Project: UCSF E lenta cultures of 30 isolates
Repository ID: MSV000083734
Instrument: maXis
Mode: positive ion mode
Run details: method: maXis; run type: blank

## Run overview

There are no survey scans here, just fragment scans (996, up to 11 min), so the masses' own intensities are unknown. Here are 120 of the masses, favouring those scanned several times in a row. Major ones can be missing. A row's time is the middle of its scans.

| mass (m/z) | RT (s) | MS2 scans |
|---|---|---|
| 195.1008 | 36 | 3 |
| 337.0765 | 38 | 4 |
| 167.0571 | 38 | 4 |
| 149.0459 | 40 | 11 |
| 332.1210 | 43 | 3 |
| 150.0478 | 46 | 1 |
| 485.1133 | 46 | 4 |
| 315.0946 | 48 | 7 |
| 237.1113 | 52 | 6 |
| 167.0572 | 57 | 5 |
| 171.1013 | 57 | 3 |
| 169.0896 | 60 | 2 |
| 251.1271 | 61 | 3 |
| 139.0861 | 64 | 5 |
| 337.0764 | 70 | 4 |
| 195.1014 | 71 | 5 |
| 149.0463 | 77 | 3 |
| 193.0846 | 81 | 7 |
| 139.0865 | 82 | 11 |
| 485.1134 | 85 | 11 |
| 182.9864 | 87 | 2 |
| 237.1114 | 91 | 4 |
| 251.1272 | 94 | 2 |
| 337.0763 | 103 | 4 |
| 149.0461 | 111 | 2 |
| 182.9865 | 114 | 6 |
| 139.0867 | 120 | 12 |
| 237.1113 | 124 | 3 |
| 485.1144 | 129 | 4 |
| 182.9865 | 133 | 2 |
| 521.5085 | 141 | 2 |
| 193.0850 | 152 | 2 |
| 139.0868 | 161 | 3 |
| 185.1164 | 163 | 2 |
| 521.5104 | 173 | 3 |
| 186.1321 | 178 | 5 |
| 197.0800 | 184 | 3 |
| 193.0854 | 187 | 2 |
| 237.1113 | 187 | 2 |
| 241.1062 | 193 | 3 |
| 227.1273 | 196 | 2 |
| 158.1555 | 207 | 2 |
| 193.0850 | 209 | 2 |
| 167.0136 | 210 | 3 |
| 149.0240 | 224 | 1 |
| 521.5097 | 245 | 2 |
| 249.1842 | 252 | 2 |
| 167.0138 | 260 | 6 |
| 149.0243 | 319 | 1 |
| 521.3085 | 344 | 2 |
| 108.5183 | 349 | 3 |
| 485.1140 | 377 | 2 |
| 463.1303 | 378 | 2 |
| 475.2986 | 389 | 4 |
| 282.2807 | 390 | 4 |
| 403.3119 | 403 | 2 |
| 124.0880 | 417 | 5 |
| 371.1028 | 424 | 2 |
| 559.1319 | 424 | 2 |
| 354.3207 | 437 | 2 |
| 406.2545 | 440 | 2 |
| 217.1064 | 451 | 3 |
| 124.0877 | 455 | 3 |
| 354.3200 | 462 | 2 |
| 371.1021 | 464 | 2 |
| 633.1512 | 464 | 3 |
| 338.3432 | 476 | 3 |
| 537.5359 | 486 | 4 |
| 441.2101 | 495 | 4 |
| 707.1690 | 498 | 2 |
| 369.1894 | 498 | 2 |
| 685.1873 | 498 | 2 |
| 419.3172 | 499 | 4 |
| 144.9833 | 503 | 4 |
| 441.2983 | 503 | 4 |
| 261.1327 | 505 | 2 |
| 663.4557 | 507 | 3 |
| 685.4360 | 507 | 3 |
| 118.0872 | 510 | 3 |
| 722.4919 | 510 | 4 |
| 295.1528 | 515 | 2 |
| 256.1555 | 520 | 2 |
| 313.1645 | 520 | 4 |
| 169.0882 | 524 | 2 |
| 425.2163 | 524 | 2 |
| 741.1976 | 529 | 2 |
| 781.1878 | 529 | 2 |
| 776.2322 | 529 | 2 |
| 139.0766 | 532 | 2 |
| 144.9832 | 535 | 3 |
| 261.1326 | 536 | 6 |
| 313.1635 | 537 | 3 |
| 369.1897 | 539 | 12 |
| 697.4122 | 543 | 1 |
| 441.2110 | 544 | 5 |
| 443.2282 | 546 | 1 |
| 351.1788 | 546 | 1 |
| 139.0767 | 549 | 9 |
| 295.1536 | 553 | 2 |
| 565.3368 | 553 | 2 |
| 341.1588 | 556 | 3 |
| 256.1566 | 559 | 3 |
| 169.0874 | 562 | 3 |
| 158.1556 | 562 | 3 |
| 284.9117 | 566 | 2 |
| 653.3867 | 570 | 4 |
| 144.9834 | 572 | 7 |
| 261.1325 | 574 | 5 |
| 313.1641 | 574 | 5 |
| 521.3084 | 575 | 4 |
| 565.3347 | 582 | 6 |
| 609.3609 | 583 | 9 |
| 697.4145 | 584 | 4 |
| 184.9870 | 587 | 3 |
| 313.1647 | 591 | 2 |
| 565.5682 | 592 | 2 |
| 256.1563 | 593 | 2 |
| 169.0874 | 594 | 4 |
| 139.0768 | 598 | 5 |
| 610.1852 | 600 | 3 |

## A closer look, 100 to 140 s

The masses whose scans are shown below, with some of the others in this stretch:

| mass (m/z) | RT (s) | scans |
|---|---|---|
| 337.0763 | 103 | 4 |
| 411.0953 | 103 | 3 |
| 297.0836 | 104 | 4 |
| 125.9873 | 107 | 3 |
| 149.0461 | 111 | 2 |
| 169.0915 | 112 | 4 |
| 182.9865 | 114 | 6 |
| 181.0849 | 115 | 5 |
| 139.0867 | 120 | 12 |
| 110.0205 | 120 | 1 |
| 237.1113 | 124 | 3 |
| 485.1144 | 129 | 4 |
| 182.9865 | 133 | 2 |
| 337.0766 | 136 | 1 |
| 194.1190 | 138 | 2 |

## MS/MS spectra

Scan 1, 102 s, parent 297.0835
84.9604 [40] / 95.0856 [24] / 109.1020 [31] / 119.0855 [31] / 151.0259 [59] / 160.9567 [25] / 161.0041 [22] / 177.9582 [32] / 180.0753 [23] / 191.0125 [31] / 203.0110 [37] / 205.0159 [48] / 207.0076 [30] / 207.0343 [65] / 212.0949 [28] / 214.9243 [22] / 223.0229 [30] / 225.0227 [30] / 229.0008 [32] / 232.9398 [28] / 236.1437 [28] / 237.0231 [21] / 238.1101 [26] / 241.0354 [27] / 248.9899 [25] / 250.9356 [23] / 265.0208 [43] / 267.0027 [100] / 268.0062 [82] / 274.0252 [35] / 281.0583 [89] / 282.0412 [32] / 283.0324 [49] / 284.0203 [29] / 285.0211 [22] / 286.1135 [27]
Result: Mass differences fit C6H10O4 to 151.0259. Low-mass fragments fit 119.0855 C9H11+, 95.0856 C7H11+.

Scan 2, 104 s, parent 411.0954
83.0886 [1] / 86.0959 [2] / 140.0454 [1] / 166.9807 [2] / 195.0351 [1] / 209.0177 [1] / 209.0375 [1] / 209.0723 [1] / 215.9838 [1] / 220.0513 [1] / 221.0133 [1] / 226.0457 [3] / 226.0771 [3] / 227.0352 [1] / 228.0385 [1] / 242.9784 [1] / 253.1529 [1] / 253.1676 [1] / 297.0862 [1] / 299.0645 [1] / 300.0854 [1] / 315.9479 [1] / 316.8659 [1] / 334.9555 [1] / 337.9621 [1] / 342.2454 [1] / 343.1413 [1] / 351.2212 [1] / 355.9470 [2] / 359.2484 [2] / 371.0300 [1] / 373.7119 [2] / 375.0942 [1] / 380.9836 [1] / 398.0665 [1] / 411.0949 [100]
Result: Ion formula probably C20H15F3N2NaO3+. Another ion of the same compound would help confirm this.

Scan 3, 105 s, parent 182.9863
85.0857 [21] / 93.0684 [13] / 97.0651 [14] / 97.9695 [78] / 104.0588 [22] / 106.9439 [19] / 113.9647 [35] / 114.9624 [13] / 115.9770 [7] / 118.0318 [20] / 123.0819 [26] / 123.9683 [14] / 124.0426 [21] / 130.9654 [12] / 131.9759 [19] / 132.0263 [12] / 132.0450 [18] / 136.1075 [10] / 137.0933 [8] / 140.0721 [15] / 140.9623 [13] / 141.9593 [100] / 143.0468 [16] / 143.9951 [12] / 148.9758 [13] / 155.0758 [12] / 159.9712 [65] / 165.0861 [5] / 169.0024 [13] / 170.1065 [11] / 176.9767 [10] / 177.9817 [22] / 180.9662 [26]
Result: Reads as inorganic or metal-containing ion. A better scan would help confirm this. (p = 0.78)

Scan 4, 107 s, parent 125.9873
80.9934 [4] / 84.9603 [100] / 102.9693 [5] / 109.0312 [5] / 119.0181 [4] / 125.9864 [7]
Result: Reads as inorganic or metal-containing ion. A better scan would help confirm this. (p = 0.62)

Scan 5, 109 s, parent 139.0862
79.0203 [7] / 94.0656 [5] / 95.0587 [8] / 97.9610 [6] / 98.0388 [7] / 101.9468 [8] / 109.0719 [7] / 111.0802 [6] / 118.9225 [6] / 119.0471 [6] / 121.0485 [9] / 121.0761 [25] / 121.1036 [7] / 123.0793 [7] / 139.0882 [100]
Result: The ion is C7H11N2O+. A better scan would help confirm this.

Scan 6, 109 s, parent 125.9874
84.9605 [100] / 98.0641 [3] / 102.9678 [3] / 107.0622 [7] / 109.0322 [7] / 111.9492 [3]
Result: Likely calcium adduct ion: CaC3H4NO2+. (p = 0.65)

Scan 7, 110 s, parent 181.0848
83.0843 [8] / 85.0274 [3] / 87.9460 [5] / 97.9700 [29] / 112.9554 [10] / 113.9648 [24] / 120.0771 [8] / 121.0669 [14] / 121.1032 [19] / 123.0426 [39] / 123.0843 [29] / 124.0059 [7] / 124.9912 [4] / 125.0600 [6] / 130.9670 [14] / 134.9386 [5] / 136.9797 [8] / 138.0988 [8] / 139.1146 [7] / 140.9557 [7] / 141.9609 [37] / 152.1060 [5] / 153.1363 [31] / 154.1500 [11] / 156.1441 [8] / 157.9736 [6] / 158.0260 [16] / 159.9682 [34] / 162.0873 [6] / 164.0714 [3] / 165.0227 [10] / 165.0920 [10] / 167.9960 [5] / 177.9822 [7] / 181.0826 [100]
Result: Reads as inorganic or metal-containing ion. A better scan would help confirm this. (p = 0.77)

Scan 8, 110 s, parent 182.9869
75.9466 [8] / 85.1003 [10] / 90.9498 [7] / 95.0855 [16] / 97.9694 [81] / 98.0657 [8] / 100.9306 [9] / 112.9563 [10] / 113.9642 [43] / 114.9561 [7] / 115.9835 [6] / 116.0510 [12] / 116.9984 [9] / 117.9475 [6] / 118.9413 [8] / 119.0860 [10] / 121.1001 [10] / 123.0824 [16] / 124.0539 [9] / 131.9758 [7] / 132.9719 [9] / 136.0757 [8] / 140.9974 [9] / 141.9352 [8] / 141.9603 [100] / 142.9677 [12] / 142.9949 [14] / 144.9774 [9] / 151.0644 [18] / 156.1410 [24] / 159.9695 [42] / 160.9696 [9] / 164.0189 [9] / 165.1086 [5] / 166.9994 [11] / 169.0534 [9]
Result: Reads as inorganic or metal-containing ion. A better scan would help confirm this. (p = 0.77)

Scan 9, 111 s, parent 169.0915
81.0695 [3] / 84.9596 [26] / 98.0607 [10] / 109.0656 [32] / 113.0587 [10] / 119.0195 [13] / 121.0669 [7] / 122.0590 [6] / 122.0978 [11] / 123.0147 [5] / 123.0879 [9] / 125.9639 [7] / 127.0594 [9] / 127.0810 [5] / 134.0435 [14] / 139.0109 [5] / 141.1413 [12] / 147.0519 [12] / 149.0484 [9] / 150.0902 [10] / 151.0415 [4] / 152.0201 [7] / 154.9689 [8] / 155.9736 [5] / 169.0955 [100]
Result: Mass differences fit C2H2O to 127.0810.

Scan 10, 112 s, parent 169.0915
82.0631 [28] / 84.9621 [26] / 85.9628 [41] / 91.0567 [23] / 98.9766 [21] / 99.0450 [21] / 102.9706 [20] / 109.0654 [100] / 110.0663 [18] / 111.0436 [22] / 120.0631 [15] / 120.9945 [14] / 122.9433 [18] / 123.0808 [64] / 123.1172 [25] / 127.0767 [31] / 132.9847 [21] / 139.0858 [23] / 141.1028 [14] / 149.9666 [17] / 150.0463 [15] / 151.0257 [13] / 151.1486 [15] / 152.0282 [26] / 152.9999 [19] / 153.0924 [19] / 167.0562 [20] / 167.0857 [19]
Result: Low-mass fragments fit 123.1172 C9H15+.

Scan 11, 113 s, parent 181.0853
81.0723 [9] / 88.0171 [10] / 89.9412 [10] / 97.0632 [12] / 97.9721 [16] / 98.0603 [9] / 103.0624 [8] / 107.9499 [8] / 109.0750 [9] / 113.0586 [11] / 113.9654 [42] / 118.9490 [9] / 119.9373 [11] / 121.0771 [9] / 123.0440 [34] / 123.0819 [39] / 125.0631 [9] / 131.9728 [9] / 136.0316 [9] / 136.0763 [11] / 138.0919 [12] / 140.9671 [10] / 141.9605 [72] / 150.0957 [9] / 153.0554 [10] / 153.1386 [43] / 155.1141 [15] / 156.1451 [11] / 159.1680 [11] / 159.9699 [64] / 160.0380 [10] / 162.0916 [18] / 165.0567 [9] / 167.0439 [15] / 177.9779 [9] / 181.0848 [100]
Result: Ion formula probably C10H13O3+. A better scan would help confirm this. Much of the strong signal is not assigned to this ion.

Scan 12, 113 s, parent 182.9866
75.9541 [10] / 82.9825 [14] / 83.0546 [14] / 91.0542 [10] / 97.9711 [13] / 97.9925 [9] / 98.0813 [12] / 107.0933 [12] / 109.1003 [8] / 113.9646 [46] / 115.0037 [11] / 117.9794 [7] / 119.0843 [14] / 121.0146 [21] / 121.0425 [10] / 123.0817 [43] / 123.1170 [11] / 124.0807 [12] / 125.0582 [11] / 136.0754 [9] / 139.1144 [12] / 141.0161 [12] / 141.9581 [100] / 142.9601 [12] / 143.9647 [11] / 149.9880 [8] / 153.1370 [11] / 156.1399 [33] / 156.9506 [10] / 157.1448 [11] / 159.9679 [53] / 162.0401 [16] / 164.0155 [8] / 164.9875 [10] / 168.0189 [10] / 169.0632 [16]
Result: Reads as inorganic or metal-containing ion. A better scan would help confirm this. (p = 0.77)

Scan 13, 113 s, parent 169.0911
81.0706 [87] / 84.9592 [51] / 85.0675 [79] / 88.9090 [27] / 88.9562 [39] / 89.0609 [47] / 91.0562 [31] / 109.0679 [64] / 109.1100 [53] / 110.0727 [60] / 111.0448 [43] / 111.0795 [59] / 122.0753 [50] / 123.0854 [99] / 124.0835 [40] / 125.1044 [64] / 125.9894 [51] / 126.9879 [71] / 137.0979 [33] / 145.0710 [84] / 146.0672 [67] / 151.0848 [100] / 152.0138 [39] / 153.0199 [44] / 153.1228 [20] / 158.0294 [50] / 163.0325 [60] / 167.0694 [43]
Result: Mass differences fit CH2O2 to 123.0854.

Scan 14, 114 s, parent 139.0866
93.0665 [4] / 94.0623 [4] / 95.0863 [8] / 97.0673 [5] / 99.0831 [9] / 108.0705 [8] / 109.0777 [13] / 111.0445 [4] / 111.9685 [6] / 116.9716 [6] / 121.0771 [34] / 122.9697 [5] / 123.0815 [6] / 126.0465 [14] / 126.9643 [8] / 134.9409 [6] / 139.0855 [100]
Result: Ion C7H11N2O+, likely [M+H]+ of C7H10N2O; structure open.

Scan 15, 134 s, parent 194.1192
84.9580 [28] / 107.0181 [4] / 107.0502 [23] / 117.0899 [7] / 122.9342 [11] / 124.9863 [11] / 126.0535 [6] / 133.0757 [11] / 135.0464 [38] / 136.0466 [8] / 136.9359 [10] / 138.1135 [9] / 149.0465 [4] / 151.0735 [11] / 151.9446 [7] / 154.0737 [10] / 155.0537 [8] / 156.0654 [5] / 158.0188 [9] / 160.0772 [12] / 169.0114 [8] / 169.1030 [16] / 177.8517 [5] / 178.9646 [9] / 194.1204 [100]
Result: Mass differences fit C3H9N to 135.0464. Low-mass fragments fit 107.0502 C7H7O+.

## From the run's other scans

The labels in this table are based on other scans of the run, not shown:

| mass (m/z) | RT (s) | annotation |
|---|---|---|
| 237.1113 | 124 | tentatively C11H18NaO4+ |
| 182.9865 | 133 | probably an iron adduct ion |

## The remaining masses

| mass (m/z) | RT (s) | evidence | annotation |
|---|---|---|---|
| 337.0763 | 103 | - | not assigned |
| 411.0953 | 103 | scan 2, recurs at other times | tentatively C20H15F3N2NaO3+ (perhaps background, or a peak's tail) |
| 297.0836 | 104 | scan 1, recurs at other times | not assigned (perhaps background, or a peak's tail) |
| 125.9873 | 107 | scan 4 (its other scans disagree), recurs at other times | probably an inorganic or metal-containing ion (perhaps background, or a peak's tail) |
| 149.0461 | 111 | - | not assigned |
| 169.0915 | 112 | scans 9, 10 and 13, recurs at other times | not assigned (perhaps background, or a peak's tail) |
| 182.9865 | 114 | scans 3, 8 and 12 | probably an inorganic or metal-containing ion |
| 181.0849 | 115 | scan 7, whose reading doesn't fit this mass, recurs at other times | not assigned (perhaps background, or a peak's tail) |
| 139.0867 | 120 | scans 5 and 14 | probably C7H10N2O [M+H]+ |
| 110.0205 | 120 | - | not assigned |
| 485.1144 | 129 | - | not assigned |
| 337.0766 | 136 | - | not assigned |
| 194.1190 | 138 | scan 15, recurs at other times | not assigned (perhaps background, or a peak's tail) |